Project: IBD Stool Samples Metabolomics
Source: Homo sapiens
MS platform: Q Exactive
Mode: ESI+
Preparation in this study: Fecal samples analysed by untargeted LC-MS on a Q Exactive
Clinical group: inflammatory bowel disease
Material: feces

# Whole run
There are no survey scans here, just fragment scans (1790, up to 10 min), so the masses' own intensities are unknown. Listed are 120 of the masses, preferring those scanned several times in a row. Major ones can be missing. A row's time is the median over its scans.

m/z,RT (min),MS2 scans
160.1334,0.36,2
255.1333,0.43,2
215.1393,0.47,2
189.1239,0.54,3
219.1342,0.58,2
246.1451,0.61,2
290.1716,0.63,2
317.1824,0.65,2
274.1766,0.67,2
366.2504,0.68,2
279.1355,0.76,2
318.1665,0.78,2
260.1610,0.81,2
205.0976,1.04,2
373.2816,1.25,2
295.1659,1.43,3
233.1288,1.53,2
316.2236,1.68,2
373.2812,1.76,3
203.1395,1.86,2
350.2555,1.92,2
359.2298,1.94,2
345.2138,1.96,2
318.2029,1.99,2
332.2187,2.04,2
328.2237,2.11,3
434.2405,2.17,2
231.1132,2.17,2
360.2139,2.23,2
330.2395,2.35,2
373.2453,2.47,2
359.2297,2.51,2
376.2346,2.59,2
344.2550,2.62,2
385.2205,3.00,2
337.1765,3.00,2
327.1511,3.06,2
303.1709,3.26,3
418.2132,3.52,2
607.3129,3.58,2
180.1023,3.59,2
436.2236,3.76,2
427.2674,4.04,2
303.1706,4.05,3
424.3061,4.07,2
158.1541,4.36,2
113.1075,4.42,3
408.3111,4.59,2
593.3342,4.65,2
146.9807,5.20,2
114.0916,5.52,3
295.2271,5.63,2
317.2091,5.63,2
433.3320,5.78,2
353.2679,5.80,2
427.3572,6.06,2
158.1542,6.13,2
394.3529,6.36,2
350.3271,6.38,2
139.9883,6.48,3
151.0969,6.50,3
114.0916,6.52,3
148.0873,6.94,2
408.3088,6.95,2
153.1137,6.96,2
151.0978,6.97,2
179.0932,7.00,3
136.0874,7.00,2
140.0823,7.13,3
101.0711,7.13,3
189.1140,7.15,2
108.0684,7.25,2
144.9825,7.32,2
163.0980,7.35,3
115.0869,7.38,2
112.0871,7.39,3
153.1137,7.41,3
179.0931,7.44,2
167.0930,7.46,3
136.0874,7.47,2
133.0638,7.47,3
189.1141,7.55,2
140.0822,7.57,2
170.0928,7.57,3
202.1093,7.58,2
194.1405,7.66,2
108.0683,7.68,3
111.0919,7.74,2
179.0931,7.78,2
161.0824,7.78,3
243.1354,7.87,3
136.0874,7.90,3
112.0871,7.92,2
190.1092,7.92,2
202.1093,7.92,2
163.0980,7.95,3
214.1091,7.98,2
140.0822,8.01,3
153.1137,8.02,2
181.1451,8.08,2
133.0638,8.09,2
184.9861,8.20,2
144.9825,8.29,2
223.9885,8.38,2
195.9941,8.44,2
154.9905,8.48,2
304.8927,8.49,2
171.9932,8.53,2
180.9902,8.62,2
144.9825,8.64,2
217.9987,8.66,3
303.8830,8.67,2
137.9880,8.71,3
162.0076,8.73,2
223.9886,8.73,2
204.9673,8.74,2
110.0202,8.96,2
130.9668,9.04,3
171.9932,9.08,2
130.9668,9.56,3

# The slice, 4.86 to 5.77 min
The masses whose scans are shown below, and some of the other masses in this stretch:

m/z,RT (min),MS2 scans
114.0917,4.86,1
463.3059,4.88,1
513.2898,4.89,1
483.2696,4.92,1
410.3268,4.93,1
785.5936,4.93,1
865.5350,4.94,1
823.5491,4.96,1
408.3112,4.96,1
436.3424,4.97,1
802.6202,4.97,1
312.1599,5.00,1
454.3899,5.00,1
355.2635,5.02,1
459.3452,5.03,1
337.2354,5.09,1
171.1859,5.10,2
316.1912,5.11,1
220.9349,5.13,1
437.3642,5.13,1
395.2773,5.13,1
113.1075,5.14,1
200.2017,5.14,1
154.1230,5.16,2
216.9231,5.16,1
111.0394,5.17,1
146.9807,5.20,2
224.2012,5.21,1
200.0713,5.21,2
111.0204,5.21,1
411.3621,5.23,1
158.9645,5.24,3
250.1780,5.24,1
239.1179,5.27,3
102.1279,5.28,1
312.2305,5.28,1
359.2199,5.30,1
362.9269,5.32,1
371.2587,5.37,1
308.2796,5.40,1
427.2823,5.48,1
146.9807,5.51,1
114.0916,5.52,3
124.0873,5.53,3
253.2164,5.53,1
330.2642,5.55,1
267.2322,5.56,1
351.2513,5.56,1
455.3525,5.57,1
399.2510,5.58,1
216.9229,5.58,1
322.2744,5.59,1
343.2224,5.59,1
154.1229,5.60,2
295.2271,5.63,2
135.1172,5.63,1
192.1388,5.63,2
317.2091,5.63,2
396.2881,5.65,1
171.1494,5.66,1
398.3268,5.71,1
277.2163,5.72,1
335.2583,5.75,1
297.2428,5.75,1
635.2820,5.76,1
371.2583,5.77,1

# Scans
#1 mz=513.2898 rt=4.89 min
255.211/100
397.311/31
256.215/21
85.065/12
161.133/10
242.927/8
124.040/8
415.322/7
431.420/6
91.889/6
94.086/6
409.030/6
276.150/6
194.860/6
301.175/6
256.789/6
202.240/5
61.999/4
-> Small ions: 161.133 C12H17+, 124.040 C6H6NO2+, 85.065 C5H9O+.

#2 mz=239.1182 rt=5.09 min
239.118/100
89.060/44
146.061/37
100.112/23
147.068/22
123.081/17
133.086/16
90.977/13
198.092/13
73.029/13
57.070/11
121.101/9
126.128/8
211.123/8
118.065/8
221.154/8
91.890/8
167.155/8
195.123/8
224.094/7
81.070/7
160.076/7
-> Best ion formula, uncertain: C15H15N2O+. This scan alone may not settle the call.

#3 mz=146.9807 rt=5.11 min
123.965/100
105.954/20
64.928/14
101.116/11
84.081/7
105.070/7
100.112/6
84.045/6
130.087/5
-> Likely inorganic or metal-containing ion. (p = 0.80)

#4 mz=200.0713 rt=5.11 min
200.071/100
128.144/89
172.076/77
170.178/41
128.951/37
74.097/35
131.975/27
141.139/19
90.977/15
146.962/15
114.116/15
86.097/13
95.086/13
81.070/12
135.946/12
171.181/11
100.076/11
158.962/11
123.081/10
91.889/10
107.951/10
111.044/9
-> Precursor loses CO to 172.076. Small ions: 123.081 C8H11O+.

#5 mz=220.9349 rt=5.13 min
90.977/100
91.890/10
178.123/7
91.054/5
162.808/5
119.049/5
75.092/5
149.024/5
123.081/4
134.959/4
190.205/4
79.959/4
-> Likely inorganic or metal-containing ion. This scan alone may not settle the call. (p = 0.78)

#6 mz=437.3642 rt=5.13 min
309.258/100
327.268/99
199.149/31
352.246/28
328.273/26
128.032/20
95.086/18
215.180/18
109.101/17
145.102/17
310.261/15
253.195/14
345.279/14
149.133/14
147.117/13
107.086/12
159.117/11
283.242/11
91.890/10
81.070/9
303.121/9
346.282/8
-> C27H49O4+; most likely C27H48O4 as [M+H]+. No structure assigned. Much of the strong signal is not assigned to this ion.

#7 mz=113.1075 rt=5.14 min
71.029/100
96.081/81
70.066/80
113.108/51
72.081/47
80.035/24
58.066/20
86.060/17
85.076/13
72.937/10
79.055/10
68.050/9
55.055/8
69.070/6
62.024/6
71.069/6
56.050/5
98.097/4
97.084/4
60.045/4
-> The ion is C6H13N2+. (p = 1.00).
Annotated peaks: 55.055 C4H7+ | 56.050 C3H6N+ | 58.066 C3H8N+ | 68.050 C4H6N+ | 69.070 C5H9+ | 70.066 C4H8N+ | 72.081 C4H10N+ | 85.076 C4H9N2+ | 96.081 C6H10N+ | 113.108 precursor

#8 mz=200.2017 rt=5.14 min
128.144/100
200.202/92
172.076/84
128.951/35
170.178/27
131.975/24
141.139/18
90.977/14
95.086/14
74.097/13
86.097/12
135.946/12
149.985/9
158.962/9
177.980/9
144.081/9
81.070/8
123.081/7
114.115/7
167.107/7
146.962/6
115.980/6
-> Best ion formula, uncertain: C12H26NO+. This scan alone may not settle the call.

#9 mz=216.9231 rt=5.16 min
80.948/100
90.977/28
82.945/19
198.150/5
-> Reads as salt cluster ion (C2O2ClF3Na3+). (p = 0.97)

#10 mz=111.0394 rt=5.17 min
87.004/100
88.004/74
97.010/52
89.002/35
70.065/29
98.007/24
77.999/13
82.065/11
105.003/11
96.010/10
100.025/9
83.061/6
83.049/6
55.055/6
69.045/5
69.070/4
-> Not annotated.

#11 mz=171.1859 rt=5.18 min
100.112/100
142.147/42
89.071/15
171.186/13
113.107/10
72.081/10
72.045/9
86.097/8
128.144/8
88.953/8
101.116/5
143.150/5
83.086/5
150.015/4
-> C10H23N2+; most likely C10H22N2 as [M+H]+. No structure assigned. (p = 0.88).
Ranked candidates for C10H22N2 [M+H]+: 0.17 N,N,N',N'-tetraethylethene-1,2-diamine, CCN(C=CN(CC)CC)CC | 0.83 none of these
Annotated peaks: 72.081 C4H10N+ | 83.086 C6H11+ | 86.097 C5H12N+ | 100.112 C6H14N+ | 113.107 C6H13N2+ | 128.144 C8H18N+ | 171.186 precursor

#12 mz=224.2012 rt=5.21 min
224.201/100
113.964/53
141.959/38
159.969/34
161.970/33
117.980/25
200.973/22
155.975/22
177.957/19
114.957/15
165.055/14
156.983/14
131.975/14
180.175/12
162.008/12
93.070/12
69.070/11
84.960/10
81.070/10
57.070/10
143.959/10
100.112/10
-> The ion is C14H26NO+. Much of the strong signal is not assigned to this ion.

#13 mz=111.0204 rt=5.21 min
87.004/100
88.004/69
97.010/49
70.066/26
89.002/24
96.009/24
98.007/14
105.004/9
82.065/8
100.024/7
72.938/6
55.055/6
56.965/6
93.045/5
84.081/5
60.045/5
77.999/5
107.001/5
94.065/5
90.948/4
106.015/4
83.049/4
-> Unknown.

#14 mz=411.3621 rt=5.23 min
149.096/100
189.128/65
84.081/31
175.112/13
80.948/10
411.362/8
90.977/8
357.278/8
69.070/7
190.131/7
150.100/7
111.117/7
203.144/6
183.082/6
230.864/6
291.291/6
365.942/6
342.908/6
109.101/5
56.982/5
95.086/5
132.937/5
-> Small ions: 149.096 C10H13O+, 111.117 C8H15+, 109.101 C8H13+, 95.086 C7H11+, 84.081 C5H10N+, 69.070 C5H9+.

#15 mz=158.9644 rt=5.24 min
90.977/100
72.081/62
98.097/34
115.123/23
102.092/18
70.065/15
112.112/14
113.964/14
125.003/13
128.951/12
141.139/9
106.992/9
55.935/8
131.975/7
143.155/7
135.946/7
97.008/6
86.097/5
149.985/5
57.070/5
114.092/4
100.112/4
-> Not annotated.

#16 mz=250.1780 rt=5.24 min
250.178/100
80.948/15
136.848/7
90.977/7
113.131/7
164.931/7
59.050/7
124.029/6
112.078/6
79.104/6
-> The ion is C13H25NNaO2+. This ion alone may not settle the call.

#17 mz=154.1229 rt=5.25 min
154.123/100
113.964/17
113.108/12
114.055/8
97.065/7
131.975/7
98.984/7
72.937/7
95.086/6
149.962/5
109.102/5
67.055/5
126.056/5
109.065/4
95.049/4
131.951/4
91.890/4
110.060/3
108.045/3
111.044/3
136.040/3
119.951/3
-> Best ion formula, uncertain: C9H16NO+.

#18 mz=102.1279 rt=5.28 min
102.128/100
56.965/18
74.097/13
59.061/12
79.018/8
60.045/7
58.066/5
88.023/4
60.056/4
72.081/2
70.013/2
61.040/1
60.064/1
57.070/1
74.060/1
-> C6H16N+; most likely C6H15N as [M+H]+. No structure assigned.

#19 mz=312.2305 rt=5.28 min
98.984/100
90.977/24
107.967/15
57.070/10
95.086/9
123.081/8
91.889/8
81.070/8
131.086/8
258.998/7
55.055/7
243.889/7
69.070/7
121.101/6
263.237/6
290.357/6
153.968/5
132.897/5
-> Best ion formula, uncertain: C14H35NO4P+. (p = 0.51).
Annotated peaks: 55.055 C4H7+ | 57.070 C4H9+ | 69.070 C5H9+ | 81.070 C6H9+ | 95.086 C7H11+ | 98.984 H4O4P+ | 121.101 C9H13+ | 123.081 C8H11O+ | 131.086 C10H11+

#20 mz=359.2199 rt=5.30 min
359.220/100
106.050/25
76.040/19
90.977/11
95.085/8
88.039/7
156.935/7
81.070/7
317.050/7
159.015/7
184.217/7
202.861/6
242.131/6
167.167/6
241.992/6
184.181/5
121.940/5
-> The ion is C20H32NaO4+. This ion alone may not settle the call.

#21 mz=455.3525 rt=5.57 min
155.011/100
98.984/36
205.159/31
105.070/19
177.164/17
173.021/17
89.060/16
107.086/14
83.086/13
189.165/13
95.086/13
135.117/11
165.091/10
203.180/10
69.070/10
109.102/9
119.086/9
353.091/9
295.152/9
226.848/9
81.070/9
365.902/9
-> Best ion formula, uncertain: C30H47O3+. (p = 0.81).
Annotated peaks: 69.070 C5H9+ | 81.070 C6H9+ | 83.086 C6H11+ | 95.086 C7H11+ | 105.070 C8H9+ | 107.086 C8H11+ | 109.102 C8H13+ | 119.086 C9H11+ | 135.117 C10H15+ | 165.091 C10H13O2+ | 177.164 C13H21+ | 189.165 C14H21+ | 203.180 C15H23+ | 205.159 C14H21O+

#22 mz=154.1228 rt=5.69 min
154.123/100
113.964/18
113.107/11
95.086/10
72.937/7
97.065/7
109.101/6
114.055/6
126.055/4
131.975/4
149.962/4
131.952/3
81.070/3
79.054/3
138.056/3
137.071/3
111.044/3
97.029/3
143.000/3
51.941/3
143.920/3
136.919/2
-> Best ion formula, uncertain: C9H16NO+.

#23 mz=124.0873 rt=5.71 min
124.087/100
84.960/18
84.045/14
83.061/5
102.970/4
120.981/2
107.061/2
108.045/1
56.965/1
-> Best ion formula, uncertain: C6H10N3+. The call may need more than this one scan.

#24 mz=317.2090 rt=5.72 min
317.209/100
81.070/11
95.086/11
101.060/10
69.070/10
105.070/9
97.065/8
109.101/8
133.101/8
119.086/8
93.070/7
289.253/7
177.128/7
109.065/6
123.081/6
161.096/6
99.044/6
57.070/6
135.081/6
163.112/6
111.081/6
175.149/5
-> C18H30NaO3+; most likely C18H30O3 as [M+Na]+. No structure assigned. This ion alone may not settle the call. (p = 0.72).
Annotated peaks: 57.070 C4H9+ | 69.070 C5H9+ | 81.070 C6H9+ | 93.070 C7H9+ | 95.086 C7H11+ | 97.065 C6H9O+ | 99.044 C5H7O2+ | 101.060 C5H9O2+ | 105.070 C8H9+ | 109.065 C7H9O+ | 109.101 C8H13+ | 111.081 C7H11O+ | 119.086 C9H11+ | 123.081 C8H11O+ | 133.101 C10H13+ | 135.081 C9H11O+ | 161.096 C11H13O+ | 163.112 C11H15O+ | 175.149 C13H19+ | 177.128 C12H17O+ | 317.209 precursor

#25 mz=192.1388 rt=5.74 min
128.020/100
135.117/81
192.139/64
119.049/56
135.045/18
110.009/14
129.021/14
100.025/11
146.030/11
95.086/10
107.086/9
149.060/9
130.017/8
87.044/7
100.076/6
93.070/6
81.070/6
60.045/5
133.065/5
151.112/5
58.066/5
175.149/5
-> Best ion formula, uncertain: C12H18NO+.

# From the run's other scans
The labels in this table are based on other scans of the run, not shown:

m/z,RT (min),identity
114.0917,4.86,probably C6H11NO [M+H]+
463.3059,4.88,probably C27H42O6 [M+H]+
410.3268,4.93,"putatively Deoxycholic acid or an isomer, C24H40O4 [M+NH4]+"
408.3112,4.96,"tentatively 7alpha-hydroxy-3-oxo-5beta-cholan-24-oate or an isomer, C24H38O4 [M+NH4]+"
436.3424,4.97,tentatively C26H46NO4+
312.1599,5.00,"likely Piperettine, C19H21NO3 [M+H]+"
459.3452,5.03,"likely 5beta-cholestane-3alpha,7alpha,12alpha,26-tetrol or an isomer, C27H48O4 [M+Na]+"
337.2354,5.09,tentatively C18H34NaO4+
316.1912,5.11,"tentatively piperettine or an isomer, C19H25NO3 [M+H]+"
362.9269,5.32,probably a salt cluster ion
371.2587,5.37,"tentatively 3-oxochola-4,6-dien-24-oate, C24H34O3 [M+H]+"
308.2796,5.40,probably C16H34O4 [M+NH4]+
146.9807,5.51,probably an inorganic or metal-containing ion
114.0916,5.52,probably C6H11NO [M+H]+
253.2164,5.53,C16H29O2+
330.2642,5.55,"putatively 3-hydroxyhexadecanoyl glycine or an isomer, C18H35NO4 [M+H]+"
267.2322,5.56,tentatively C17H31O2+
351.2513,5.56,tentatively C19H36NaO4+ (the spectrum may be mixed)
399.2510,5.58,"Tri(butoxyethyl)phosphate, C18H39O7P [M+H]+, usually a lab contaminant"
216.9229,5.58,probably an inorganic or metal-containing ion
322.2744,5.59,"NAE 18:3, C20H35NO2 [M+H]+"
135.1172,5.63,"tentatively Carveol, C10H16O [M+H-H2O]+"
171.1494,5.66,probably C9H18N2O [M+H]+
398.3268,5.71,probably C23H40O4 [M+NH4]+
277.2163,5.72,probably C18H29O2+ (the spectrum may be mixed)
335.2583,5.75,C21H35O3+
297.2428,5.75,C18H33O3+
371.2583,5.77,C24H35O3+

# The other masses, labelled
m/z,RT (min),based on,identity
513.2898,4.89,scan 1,unassigned
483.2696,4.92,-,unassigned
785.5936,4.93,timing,probably [2M+H]+ of the molecule that gives 410.3268 (putatively Deoxycholic acid or an isomer)
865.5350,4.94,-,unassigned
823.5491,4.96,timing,probably [2M+K]+ of the molecule that gives 410.3268 (putatively Deoxycholic acid or an isomer)
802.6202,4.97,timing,probably [2M+NH4]+ of the molecule that gives 410.3268 (putatively Deoxycholic acid or an isomer)
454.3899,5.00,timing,probably [M+NH4]+ of the molecule that gives 459.3452 (C27H48O4)
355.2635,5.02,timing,probably [M+H-2H2O]+ of the molecule that gives 408.3112 (tentatively 7alpha-hydroxy-3-oxo-5beta-cholan-24-oate or an isomer)
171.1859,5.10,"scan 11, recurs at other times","probably C10H22N2 [M+H]+ (perhaps background, or a peak's tail)"
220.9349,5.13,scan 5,probably an inorganic or metal-containing ion
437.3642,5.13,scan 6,probably C27H48O4 [M+H]+ (the spectrum may be mixed)
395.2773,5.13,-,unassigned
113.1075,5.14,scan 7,C6H13N2+
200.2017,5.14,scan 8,tentatively C12H26NO+
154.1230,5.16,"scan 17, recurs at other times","tentatively C9H16NO+ (perhaps background, or a peak's tail)"
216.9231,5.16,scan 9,probably a salt cluster ion
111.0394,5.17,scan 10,unassigned
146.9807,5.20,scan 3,probably an inorganic or metal-containing ion
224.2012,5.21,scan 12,probably C14H26NO+ (the spectrum may be mixed)
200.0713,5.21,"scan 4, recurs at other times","unassigned (perhaps background, or a peak's tail)"
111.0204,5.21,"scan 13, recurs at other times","unassigned (perhaps background, or a peak's tail)"
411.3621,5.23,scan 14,unassigned
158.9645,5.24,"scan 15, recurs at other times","unassigned (perhaps background, or a peak's tail)"
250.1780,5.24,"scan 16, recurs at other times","probably C13H25NNaO2+ (perhaps background, or a peak's tail)"
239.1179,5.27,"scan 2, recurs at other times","tentatively C15H15N2O+ (perhaps background, or a peak's tail)"
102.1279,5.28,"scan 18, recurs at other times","probably C6H15N [M+H]+ (perhaps background, or a peak's tail)"
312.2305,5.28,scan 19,tentatively C14H35NO4P+
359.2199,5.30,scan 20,probably C20H32NaO4+
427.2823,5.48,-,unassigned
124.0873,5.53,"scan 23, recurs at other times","tentatively C6H10N3+ (perhaps background, or a peak's tail)"
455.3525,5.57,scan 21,tentatively C30H47O3+
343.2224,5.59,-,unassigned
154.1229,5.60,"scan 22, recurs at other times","tentatively C9H16NO+ (perhaps background, or a peak's tail)"
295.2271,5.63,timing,probably [M+H]+ of the molecule that gives 317.2091 (C18H30O3)
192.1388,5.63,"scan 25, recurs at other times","tentatively C12H18NO+ (perhaps background, or a peak's tail)"
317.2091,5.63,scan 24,probably C18H30O3 [M+Na]+
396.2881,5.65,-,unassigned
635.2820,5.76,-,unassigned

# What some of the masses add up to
- At 4.93 min, 4 masses probably come from one molecule, putatively Deoxycholic acid or an isomer (C24H40O4): 410.3268 [M+NH4]+, 785.5936 [2M+H]+, 802.6202 [2M+NH4]+ and 823.5491 [2M+K]+.
- At 4.96 min, 2 masses probably come from one molecule, tentatively 7alpha-hydroxy-3-oxo-5beta-cholan-24-oate or an isomer (C24H38O4): 408.3112 [M+NH4]+ and 355.2635 [M+H-2H2O]+.
- At 5.03 min, 2 masses probably come from one molecule, likely 5beta-cholestane-3alpha,7alpha,12alpha,26-tetrol or an isomer (C27H48O4): 459.3452 [M+Na]+ and 454.3899 [M+NH4]+.
- At 5.63 min, 2 masses probably come from one molecule, C18H30O3: 317.2091 [M+Na]+ and 295.2271 [M+H]+.